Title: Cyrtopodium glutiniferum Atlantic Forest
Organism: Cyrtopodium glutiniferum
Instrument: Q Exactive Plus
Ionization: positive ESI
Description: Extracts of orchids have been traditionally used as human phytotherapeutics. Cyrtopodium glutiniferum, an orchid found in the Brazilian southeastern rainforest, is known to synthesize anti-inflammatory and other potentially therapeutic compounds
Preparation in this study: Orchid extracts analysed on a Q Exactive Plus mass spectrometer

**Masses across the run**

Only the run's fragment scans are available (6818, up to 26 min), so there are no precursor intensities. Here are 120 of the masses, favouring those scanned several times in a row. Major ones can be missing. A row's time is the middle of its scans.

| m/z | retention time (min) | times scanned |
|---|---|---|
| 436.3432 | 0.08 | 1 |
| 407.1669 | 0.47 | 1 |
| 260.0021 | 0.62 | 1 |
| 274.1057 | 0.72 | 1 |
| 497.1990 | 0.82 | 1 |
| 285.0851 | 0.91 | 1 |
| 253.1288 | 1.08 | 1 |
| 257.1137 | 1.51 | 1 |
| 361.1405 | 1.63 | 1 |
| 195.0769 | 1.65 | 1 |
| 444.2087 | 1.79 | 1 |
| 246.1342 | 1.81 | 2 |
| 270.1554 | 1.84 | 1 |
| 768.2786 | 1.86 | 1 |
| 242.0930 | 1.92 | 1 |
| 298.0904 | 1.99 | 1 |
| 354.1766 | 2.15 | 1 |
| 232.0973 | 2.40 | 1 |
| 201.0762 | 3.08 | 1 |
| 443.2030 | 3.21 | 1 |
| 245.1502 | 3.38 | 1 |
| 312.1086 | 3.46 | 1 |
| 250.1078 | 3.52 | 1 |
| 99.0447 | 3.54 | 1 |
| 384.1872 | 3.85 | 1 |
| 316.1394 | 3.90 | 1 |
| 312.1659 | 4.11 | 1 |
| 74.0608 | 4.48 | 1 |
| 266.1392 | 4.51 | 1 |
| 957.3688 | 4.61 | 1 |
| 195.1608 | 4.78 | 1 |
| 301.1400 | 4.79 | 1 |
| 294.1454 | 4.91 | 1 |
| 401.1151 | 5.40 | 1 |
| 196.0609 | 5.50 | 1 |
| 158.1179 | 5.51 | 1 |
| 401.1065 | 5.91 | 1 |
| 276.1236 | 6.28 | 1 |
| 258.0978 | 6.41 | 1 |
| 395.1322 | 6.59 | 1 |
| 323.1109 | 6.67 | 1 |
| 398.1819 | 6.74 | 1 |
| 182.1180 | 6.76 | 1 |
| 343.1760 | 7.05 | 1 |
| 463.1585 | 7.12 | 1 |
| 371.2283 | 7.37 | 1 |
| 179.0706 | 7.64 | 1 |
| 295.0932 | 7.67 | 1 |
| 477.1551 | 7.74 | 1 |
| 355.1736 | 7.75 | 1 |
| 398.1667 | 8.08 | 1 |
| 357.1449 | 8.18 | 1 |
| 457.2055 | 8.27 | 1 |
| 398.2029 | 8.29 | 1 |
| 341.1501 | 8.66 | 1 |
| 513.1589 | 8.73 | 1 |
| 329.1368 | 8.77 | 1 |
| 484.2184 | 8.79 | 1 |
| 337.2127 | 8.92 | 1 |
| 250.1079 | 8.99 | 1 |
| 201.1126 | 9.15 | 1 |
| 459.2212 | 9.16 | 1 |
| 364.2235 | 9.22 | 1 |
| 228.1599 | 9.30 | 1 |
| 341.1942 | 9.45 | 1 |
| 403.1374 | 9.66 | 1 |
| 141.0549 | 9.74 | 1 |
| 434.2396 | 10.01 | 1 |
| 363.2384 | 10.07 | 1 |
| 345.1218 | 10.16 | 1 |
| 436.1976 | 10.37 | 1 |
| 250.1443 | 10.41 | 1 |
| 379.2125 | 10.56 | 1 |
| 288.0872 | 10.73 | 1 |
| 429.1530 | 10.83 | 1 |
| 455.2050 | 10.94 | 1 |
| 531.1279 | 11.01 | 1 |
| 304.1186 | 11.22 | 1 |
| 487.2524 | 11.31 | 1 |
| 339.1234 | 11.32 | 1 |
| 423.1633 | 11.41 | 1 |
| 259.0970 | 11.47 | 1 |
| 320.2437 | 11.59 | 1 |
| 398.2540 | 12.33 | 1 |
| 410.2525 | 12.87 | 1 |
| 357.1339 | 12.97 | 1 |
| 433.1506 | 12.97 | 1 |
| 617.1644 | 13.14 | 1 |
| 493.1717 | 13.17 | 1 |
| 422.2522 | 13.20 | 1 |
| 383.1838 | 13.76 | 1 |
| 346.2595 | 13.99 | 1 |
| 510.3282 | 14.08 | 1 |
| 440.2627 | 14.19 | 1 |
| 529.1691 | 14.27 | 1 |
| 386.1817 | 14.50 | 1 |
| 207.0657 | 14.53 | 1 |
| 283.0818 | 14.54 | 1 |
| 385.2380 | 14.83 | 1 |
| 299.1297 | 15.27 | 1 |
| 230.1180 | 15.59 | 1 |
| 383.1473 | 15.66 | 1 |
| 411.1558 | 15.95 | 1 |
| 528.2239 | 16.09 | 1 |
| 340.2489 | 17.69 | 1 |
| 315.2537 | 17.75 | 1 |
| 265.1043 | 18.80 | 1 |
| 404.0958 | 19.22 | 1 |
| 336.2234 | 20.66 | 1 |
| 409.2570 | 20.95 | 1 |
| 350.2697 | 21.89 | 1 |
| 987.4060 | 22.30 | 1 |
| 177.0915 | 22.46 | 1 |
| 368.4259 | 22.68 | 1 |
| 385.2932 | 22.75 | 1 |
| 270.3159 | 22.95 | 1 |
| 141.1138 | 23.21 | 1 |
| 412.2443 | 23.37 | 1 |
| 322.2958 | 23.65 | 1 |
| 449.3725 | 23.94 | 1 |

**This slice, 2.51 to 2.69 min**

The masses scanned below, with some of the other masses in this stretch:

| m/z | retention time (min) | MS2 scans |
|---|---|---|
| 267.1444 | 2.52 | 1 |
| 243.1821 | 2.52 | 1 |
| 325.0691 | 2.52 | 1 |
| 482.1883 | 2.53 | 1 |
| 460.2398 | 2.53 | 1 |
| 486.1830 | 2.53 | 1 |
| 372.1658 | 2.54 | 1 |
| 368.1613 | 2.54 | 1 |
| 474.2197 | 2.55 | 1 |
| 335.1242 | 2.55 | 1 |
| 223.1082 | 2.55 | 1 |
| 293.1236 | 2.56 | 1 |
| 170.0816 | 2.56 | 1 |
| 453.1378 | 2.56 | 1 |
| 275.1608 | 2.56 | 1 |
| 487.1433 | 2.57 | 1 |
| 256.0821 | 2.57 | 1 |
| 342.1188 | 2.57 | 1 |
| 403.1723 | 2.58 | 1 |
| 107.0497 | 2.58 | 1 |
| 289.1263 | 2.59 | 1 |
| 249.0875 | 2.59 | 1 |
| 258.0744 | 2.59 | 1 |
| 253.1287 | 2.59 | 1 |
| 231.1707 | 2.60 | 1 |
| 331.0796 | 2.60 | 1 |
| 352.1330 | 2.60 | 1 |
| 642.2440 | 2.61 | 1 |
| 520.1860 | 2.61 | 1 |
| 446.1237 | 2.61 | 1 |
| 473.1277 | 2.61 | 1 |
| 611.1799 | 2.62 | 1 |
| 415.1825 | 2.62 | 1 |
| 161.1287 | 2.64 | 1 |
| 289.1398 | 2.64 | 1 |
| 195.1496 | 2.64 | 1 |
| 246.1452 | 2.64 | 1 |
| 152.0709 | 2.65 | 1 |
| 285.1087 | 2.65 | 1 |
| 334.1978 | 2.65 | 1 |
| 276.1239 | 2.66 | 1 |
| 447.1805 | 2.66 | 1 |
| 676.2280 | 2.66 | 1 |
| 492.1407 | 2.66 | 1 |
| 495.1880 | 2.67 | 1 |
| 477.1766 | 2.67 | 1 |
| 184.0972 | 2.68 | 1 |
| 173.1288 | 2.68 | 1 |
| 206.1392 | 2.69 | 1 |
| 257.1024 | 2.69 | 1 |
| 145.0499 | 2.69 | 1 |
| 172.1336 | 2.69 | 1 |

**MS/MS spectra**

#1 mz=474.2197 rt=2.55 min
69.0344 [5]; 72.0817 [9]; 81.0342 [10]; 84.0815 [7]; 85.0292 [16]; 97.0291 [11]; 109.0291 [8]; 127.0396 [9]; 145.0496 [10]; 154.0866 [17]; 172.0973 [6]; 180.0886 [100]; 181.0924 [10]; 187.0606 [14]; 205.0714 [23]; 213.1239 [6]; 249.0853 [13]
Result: Small ions: 172.0973 C8H14NO3+, 127.0396 C6H7O3+, 109.0291 C6H5O2+, 97.0291 C5H5O2+, 85.0292 C4H5O2+, 84.0815 C5H10N+, 81.0342 C5H5O+. No formula scored well. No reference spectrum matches.

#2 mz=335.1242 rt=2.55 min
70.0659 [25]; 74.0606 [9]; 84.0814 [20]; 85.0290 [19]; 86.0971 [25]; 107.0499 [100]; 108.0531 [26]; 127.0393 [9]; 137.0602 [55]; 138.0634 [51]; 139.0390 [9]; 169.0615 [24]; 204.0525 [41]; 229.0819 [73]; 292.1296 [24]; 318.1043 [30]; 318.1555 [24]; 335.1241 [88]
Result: Best ion formula, uncertain: C16H19N2O6+. The call may need more than this one scan.
Assigned peaks:
335.1241: C16H19N2O6+ precursor
169.0615: C7H9N2O3+
139.0390: C7H7O3+
137.0602: C8H9O2+
127.0393: C6H7O3+
107.0499: C7H7O+
86.0971: C5H12N+
85.0290: C4H5O2+
84.0814: C5H10N+
74.0606: C3H8NO+
70.0659: C4H8N+

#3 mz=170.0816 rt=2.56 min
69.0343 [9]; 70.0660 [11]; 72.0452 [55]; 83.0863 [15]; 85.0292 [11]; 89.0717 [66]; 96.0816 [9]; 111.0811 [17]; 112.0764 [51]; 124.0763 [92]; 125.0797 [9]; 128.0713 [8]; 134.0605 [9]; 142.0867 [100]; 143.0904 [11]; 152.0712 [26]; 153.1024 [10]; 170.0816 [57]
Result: Ion formula C8H12NO3+; adduct and structure open.
Assigned peaks:
170.0816: C8H12NO3+ precursor
152.0712: C8H10NO2+
142.0867: C7H12NO2+
134.0605: C8H8NO+
128.0713: C6H10NO2+
124.0763: C7H10NO+
112.0764: C6H10NO+
111.0811: C7H11O+
96.0816: C6H10N+
85.0292: C4H5O2+
83.0863: C6H11+
72.0452: C3H6NO+
70.0660: C4H8N+
69.0343: C4H5O+

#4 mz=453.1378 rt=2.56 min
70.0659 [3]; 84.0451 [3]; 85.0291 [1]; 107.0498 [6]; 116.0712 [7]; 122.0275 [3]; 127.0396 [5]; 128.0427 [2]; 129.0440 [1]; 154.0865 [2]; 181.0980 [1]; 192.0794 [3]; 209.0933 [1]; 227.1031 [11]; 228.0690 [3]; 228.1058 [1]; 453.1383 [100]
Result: Small ions: 127.0396 C6H7O3+, 116.0712 C5H10NO2+, 107.0498 C7H7O+, 85.0291 C4H5O2+, 84.0451 C4H6NO+, 70.0659 C4H8N+. Often a marker: 84.0451 (glutamate or glutamine fragment), 70.0659 (proline immonium); isomers are possible. No formula scored well. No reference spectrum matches.

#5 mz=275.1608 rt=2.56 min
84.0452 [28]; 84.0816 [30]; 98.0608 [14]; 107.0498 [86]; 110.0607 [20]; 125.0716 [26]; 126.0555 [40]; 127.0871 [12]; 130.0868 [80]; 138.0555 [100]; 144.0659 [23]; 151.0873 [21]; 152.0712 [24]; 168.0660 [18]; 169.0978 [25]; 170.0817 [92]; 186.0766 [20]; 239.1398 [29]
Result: Best ion formula, uncertain: C12H23N2O5+.
Assigned peaks:
239.1398: C12H19N2O3+
186.0766: C8H12NO4+
170.0817: C8H12NO3+
169.0978: C8H13N2O2+
151.0873: C8H11N2O+
144.0659: C6H10NO3+
138.0555: C7H8NO2+
130.0868: C6H12NO2+
127.0871: C6H11N2O+
126.0555: C6H8NO2+
125.0716: C6H9N2O+
110.0607: C6H8NO+
107.0498: C7H7O+
98.0608: C5H8NO+
84.0816: C5H10N+
84.0452: C4H6NO+

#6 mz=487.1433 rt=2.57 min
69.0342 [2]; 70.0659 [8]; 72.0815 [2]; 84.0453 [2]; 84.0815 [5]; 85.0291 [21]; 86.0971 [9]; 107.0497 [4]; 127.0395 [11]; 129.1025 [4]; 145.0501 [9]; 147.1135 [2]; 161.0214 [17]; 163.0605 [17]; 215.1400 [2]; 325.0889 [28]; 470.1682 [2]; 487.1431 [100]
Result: Small ions: 147.1135 C6H15N2O2+, 145.0501 C6H9O4+, 129.1025 C6H13N2O+, 127.0395 C6H7O3+, 107.0497 C7H7O+, 86.0971 C5H12N+, 85.0291 C4H5O2+, 84.0815 C5H10N+, 84.0453 C4H6NO+, 72.0815 C4H10N+, 70.0659 C4H8N+, 69.0342 C4H5O+. Often a marker: 86.0971 (leucine or isoleucine immonium), 84.0815 (lysine or pipecolate immonium), 70.0659 (proline immonium); isomers are possible. No formula scored well. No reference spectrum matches.

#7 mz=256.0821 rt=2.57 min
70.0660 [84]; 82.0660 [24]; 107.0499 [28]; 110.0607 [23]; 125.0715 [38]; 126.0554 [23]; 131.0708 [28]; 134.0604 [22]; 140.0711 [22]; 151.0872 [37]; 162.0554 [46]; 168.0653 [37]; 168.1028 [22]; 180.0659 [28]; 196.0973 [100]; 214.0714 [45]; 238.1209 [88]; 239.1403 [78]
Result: Best ion formula, uncertain: C11H14NO6+.
Assigned peaks:
214.0714: C9H12NO5+
180.0659: C9H10NO3+
168.1028: C9H14NO2+
162.0554: C9H8NO2+
140.0711: C7H10NO2+
134.0604: C8H8NO+
131.0708: C6H11O3+
126.0554: C6H8NO2+
110.0607: C6H8NO+
107.0499: C7H7O+
82.0660: C5H8N+
70.0660: C4H8N+

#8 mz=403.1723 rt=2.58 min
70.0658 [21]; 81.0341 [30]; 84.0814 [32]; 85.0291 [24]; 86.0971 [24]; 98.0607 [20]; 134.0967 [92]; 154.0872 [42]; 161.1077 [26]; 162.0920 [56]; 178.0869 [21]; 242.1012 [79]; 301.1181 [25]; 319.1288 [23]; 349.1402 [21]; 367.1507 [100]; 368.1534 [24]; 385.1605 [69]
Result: Small ions: 154.0872 C8H12NO2+, 134.0967 C9H12N+, 98.0607 C5H8NO+, 86.0971 C5H12N+, 85.0291 C4H5O2+, 84.0814 C5H10N+, 81.0341 C5H5O+, 70.0658 C4H8N+. Often a marker: 86.0971 (leucine or isoleucine immonium), 84.0814 (lysine or pipecolate immonium), 70.0658 (proline immonium); isomers are possible. No formula scored well. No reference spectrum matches.

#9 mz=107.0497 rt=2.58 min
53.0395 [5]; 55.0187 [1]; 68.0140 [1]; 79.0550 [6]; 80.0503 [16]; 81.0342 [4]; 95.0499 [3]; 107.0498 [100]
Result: Ion formula C7H7O+; adduct and structure open.
Assigned peaks:
107.0498: C7H7O+ precursor
81.0342: C5H5O+
79.0550: C6H7+
55.0187: C3H3O+
53.0395: C4H5+

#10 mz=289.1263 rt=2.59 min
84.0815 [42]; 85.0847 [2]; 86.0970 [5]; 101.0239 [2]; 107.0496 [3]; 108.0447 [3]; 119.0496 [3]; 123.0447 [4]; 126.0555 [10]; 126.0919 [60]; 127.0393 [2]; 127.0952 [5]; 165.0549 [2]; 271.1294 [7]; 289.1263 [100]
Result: Small ions: 126.0919 C7H12NO+, 126.0555 C6H8NO2+, 123.0447 C7H7O2+, 86.0970 C5H12N+, 84.0815 C5H10N+. Often a marker: 84.0815 (lysine or pipecolate immonium); isomers are possible. No formula scored well. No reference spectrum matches.

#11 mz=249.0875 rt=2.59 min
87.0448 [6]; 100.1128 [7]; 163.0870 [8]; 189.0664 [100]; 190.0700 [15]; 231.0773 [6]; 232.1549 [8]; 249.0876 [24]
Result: Ion C12H13N2O4+, likely [M+H]+ of C12H12N2O4; structure open.
Assigned peaks:
249.0876: C12H13N2O4+ precursor
231.0773: C12H11N2O3+
189.0664: C10H9N2O2+
163.0870: C9H11N2O+
87.0448: C4H7O2+

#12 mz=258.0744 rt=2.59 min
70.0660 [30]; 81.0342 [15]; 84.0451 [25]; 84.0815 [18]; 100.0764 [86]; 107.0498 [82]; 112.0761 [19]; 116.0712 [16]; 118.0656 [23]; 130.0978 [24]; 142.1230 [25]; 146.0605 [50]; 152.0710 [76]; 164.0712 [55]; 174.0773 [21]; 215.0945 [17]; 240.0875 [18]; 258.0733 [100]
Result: Small ions: 174.0773 C7H12NO4+, 152.0710 C8H10NO2+, 146.0605 C9H8NO+, 130.0978 C5H12N3O+, 118.0656 C8H8N+, 116.0712 C5H10NO2+, 112.0761 C6H10NO+, 107.0498 C7H7O+, 100.0764 C5H10NO+, 84.0815 C5H10N+, 84.0451 C4H6NO+, 81.0342 C5H5O+. Often a marker: 84.0815 (lysine or pipecolate immonium), 84.0451 (glutamate or glutamine fragment); isomers are possible. No formula scored well. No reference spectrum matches.

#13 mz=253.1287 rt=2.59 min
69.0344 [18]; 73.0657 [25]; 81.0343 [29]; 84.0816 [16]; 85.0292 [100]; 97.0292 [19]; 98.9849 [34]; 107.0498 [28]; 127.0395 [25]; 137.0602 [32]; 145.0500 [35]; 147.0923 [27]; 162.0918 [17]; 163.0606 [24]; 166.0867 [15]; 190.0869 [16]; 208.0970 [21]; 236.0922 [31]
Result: Losses from the precursor: C6H12O6 to 73.0657. Small ions: 147.0923 C9H11N2+, 84.0816 C5H10N+. Often a marker: 84.0816 (lysine or pipecolate immonium); isomers are possible. No formula scored well. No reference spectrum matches.

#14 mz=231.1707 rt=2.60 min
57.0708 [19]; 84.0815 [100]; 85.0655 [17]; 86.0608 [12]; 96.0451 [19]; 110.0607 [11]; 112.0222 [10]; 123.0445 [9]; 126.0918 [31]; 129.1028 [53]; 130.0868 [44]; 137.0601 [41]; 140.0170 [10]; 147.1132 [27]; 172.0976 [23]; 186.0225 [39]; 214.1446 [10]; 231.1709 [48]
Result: Ion C11H23N2O3+, likely [M+H]+ of C11H22N2O3; structure open. Likely class: Carboxylic acids and derivatives.
Assigned peaks:
231.1709: C11H23N2O3+ precursor
214.1446: C11H20NO3+
172.0976: C8H14NO3+
147.1132: C6H15N2O2+
130.0868: C6H12NO2+
129.1028: C6H13N2O+
126.0918: C7H12NO+
123.0445: C7H7O2+
110.0607: C6H8NO+
96.0451: C5H6NO+
86.0608: C4H8NO+
85.0655: C5H9O+
84.0815: C5H10N+
57.0708: C4H9+

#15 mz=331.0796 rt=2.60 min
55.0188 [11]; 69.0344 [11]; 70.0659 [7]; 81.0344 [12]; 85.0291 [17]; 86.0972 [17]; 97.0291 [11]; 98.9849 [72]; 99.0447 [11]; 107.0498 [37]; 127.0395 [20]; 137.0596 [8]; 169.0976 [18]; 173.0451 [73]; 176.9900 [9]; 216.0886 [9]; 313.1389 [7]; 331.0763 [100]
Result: Small ions: 173.0451 C7H9O5+, 169.0976 C8H13N2O2+, 127.0395 C6H7O3+, 107.0498 C7H7O+, 99.0447 C5H7O2+, 97.0291 C5H5O2+, 86.0972 C5H12N+, 85.0291 C4H5O2+, 70.0659 C4H8N+. Often a marker: 86.0972 (leucine or isoleucine immonium); isomers are possible. No formula scored well. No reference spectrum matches.

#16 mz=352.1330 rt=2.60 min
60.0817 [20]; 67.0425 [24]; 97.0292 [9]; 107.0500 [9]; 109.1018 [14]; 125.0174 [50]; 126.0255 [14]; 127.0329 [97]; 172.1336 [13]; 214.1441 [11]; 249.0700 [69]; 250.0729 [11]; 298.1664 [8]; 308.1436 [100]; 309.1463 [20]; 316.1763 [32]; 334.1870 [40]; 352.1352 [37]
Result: Losses from the precursor: CO2 to 308.1436. Small ions: 109.1018 C8H13+, 107.0500 C7H7O+, 97.0292 C5H5O2+. Tentative formulas, best first: C16H22N3O4S+, score 0.33. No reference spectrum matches.

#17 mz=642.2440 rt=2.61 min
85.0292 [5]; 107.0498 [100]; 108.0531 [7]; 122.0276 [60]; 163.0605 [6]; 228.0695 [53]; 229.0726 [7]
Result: Small ions: 107.0498 C7H7O+, 85.0292 C4H5O2+. No formula scored well. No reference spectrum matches.

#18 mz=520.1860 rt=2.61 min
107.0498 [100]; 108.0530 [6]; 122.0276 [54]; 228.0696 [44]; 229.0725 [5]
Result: Best ion formula, uncertain: C22H34NO11S+.
Assigned peaks:
228.0696: C10H14NO3S+
122.0276: C3H8NO2S+
107.0498: C7H7O+

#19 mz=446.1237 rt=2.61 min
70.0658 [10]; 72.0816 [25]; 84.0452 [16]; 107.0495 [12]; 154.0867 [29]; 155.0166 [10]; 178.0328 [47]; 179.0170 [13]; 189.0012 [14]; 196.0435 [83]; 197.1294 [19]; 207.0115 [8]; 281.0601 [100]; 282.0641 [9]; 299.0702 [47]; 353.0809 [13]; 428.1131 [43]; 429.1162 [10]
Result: Ion C17H24N3O9S+, likely [M+H]+ of C17H23N3O9S; structure open.
Assigned peaks:
281.0601: C12H13N2O4S+
207.0115: C10H7O3S+
197.1294: C10H17N2O2+
196.0435: C9H10NO2S+
179.0170: C9H7O2S+
178.0328: C9H8NOS+
155.0166: C7H7O2S+
154.0867: C8H12NO2+
107.0495: C7H7O+
84.0452: C4H6NO+
72.0816: C4H10N+
70.0658: C4H8N+

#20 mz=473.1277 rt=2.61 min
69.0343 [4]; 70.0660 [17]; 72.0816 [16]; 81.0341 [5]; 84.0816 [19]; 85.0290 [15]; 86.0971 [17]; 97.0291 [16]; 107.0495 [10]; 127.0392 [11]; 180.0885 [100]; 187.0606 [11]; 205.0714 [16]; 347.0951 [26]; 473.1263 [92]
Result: Small ions: 127.0392 C6H7O3+, 107.0495 C7H7O+, 97.0291 C5H5O2+, 86.0971 C5H12N+, 85.0290 C4H5O2+, 84.0816 C5H10N+, 81.0341 C5H5O+, 72.0816 C4H10N+. Often a marker: 86.0971 (leucine or isoleucine immonium), 84.0816 (lysine or pipecolate immonium); isomers are possible. No formula scored well. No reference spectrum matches.

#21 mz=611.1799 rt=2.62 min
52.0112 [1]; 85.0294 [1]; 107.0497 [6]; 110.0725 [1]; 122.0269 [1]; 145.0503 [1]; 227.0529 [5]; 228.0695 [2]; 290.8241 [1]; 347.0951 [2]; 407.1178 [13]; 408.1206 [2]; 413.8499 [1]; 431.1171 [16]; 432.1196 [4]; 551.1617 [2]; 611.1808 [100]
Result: Ion C22H36NaO18+, likely [M+Na]+ of C22H36O18; structure open.
Assigned peaks:
611.1808: C22H36NaO18+ precursor
551.1617: C20H32NaO16+
431.1171: C16H24NaO12+
407.1178: C14H24NaO12+
227.0529: C8H12NaO6+
145.0503: C6H9O4+
107.0497: C7H7O+
85.0294: C4H5O2+

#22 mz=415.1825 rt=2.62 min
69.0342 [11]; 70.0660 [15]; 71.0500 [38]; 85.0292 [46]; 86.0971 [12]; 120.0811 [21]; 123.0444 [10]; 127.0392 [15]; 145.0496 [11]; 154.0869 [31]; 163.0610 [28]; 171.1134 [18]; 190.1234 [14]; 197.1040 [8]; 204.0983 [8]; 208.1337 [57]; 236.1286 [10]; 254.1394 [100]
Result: Small ions: 171.1134 C8H15N2O2+, 163.0610 C6H11O5+, 154.0869 C8H12NO2+, 127.0392 C6H7O3+, 123.0444 C7H7O2+, 120.0811 C8H10N+, 86.0971 C5H12N+, 85.0292 C4H5O2+, 71.0500 C4H7O+, 69.0342 C4H5O+. Often a marker: 163.0610 (hexose oxonium), 120.0811 (phenylalanine immonium); isomers are possible. No formula scored well. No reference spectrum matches.

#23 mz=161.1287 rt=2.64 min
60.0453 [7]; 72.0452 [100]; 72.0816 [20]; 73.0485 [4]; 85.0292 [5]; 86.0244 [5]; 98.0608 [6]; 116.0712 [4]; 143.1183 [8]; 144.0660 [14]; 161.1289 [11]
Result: Ion formula C7H17N2O2+; adduct and structure open.
Assigned peaks:
161.1289: C7H17N2O2+ precursor
143.1183: C7H15N2O+
116.0712: C5H10NO2+
98.0608: C5H8NO+
86.0244: C3H4NO2+
85.0292: C4H5O2+
72.0816: C4H10N+
72.0452: C3H6NO+
60.0453: C2H6NO+

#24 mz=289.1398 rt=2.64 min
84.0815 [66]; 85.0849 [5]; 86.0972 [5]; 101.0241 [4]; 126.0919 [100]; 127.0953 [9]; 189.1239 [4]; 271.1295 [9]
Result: Ion C12H21N2O6+, likely [M+H]+ of C12H20N2O6; structure open. Likely class: Carboxylic acids and derivatives.
Assigned peaks:
271.1295: C12H19N2O5+
189.1239: C8H17N2O3+
126.0919: C7H12NO+
101.0241: C4H5O3+
86.0972: C5H12N+
84.0815: C5H10N+
Structure candidates for C12H20N2O6 [M+H]+, most likely first:
6-acetamido-2-(3-carboxypropanoylamino)hexanoic acid, CC(=O)NCCCCC(NC(=O)CCC(=O)O)C(=O)O (in silico): 15%
CC(=O)NC(CCCCNC(=O)CCC(=O)O)C(=O)O (in silico): 5%
not listed: 80%

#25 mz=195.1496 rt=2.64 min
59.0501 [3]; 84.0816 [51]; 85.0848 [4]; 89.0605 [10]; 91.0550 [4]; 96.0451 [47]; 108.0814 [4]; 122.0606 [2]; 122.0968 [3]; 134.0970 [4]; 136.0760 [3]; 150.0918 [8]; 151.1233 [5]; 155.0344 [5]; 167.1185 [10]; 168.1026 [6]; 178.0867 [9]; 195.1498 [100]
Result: Best ion formula, uncertain: C11H19N2O+.
Assigned peaks:
195.1498: C11H19N2O+ precursor
167.1185: C9H15N2O+
151.1233: C9H15N2+
150.0918: C9H12NO+
136.0760: C8H10NO+
134.0970: C9H12N+
122.0968: C8H12N+
122.0606: C7H8NO+
108.0814: C7H10N+
96.0451: C5H6NO+
91.0550: C7H7+
84.0816: C5H10N+
59.0501: C3H7O+

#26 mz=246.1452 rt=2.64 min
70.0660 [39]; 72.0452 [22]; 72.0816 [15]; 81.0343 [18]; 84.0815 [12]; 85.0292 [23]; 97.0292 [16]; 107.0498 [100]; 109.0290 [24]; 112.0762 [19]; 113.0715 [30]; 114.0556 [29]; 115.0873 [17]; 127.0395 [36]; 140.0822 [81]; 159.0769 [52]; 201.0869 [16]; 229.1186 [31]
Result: Ion C10H20N3O4+, likely [M+H]+ of C10H19N3O4; structure open.
Assigned peaks:
229.1186: C10H17N2O4+
159.0769: C6H11N2O3+
140.0822: C6H10N3O+
127.0395: C6H7O3+
115.0873: C5H11N2O+
114.0556: C5H8NO2+
113.0715: C5H9N2O+
112.0762: C6H10NO+
109.0290: C6H5O2+
107.0498: C7H7O+
97.0292: C5H5O2+
85.0292: C4H5O2+
84.0815: C5H10N+
81.0343: C5H5O+
72.0816: C4H10N+
72.0452: C3H6NO+
70.0660: C4H8N+

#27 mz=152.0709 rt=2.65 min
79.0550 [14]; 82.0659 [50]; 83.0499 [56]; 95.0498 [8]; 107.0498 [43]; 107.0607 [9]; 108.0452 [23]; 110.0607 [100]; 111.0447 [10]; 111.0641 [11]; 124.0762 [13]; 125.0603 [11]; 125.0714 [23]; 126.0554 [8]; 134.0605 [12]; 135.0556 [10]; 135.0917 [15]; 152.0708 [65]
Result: Ion formula C8H10NO2+; adduct and structure open.
Assigned peaks:
152.0708: C8H10NO2+ precursor
134.0605: C8H8NO+
126.0554: C6H8NO2+
125.0603: C7H9O2+
124.0762: C7H10NO+
111.0447: C6H7O2+
110.0607: C6H8NO+
108.0452: C6H6NO+
107.0498: C7H7O+
95.0498: C6H7O+
83.0499: C5H7O+
82.0659: C5H8N+
79.0550: C6H7+

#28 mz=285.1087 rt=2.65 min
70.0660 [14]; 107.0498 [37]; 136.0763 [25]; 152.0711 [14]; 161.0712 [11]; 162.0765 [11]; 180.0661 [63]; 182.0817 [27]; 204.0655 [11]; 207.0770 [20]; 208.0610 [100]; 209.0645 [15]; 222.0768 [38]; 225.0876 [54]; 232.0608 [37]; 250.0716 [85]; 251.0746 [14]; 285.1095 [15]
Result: Ion formula C12H17N2O6+; adduct and structure open.
Assigned peaks:
285.1095: C12H17N2O6+ precursor
250.0716: C12H12NO5+
232.0608: C12H10NO4+
225.0876: C10H13N2O4+
222.0768: C11H12NO4+
208.0610: C10H10NO4+
207.0770: C10H11N2O3+
182.0817: C9H12NO3+
180.0661: C9H10NO3+
162.0765: C6H12NO4+
161.0712: C9H9N2O+
152.0711: C8H10NO2+
136.0763: C8H10NO+
107.0498: C7H7O+
70.0660: C4H8N+

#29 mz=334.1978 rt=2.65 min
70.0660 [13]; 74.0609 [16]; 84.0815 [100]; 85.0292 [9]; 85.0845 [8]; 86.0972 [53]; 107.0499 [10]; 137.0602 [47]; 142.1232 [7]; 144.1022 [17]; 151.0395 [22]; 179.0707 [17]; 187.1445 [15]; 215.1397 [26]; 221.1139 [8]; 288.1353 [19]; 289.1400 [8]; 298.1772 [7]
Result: Tentatively Ile-Thr-Thr, CCC(C)C(N)C(=O)NC(C(=O)NC(C(=O)O)C(C)O)C(C)O or a related isomer (C14H27N3O6, [M+H]+).
Assigned peaks:
298.1772: C14H24N3O4+
221.1139: C8H17N2O5+
215.1397: C10H19N2O3+
187.1445: C9H19N2O2+
179.0707: C10H11O3+
151.0395: C8H7O3+
144.1022: C7H14NO2+
142.1232: C8H16NO+
137.0602: C8H9O2+
107.0499: C7H7O+
86.0972: C5H12N+
85.0292: C4H5O2+
84.0815: C5H10N+
74.0609: C3H8NO+
70.0660: C4H8N+

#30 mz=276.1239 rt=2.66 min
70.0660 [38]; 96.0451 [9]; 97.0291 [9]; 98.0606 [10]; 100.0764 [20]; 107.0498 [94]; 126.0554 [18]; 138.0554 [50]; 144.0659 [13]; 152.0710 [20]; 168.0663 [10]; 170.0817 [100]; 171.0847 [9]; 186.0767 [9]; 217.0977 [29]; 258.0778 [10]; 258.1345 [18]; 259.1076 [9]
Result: Ion formula C15H18NO4+; adduct and structure open.
Assigned peaks:
186.0767: C8H12NO4+
170.0817: C8H12NO3+
168.0663: C8H10NO3+
152.0710: C8H10NO2+
144.0659: C6H10NO3+
138.0554: C7H8NO2+
126.0554: C6H8NO2+
107.0498: C7H7O+
100.0764: C5H10NO+
98.0606: C5H8NO+
97.0291: C5H5O2+
96.0451: C5H6NO+
70.0660: C4H8N+

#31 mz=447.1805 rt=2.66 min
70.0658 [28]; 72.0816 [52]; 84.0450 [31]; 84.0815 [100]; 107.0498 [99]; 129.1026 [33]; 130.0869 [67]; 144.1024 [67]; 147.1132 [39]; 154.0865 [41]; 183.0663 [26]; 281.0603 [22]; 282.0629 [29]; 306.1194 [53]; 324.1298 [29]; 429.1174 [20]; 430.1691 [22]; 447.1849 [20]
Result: Small ions: 147.1132 C6H15N2O2+, 144.1024 C7H14NO2+, 130.0869 C6H12NO2+, 129.1026 C6H13N2O+, 107.0498 C7H7O+, 84.0815 C5H10N+, 84.0450 C4H6NO+, 72.0816 C4H10N+, 70.0658 C4H8N+. Often a marker: 84.0815 (lysine or pipecolate immonium), 84.0450 (glutamate or glutamine fragment), 70.0658 (proline immonium); isomers are possible. No formula scored well. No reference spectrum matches.

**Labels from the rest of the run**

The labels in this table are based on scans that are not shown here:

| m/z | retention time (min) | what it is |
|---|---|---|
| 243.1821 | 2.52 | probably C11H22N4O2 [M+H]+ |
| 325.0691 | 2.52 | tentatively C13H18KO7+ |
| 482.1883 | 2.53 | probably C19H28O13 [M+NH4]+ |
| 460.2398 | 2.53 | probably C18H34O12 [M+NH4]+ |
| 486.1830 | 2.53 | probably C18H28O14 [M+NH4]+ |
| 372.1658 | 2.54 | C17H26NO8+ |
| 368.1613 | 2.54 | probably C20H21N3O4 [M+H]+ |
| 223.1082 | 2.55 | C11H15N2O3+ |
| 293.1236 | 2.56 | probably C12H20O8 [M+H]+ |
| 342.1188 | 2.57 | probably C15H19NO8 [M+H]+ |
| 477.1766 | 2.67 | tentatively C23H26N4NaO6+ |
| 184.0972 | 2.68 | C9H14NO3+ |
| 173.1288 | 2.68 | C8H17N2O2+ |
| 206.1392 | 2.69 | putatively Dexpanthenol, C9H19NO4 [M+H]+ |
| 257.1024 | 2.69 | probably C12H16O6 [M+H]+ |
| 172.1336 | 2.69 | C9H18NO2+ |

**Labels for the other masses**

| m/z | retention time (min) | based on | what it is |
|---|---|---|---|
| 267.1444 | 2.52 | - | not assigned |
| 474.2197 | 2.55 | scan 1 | not assigned |
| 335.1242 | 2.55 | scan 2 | tentatively C16H19N2O6+ |
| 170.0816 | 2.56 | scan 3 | C8H12NO3+ |
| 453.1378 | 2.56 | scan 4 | not assigned |
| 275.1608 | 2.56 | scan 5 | tentatively C12H23N2O5+ |
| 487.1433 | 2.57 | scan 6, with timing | probably [M+Na]+ of the molecule that gives 482.1883 (C19H28O13) |
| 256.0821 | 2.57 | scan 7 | tentatively C11H14NO6+ |
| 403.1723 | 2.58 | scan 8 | not assigned |
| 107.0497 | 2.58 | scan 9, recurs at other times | C7H7O+ (perhaps background, or a peak's tail) |
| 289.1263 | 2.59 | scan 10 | not assigned |
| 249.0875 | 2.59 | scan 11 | probably C12H12N2O4 [M+H]+ |
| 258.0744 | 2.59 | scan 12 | not assigned |
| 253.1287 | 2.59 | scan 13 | not assigned |
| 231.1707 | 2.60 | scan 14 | probably C11H22N2O3 [M+H]+ |
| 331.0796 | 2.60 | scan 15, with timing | probably [M+K]+ of the molecule that gives 293.1236 (C12H20O8) |
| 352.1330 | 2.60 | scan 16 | not assigned |
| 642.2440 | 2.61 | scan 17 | not assigned |
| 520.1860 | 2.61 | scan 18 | tentatively C22H34NO11S+ |
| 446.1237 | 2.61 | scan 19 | probably C17H23N3O9S [M+H]+ |
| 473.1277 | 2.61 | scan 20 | not assigned |
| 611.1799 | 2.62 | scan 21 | probably C22H36O18 [M+Na]+ |
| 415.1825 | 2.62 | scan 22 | not assigned |
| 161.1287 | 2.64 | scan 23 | C7H17N2O2+ |
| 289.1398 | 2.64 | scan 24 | probably C12H20N2O6 [M+H]+ |
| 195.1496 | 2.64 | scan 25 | tentatively C11H19N2O+ |
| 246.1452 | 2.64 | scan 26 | probably C10H19N3O4 [M+H]+ |
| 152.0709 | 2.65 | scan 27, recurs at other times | C8H10NO2+ (perhaps background, or a peak's tail) |
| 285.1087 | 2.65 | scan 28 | C12H17N2O6+ |
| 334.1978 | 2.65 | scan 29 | tentatively Ile-Thr-Thr or an isomer, C14H27N3O6 [M+H]+ |
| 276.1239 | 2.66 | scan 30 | C15H18NO4+ |
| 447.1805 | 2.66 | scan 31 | not assigned |
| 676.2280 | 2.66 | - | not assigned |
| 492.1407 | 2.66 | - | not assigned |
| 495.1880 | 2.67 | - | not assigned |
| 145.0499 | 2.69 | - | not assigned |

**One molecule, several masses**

- At 2.53 min, 2 masses probably come from one molecule, C19H28O13: 482.1883 [M+NH4]+ and 487.1433 [M+Na]+.
- At 2.56 min, 2 masses probably come from one molecule, C12H20O8: 293.1236 [M+H]+ and 331.0796 [M+K]+.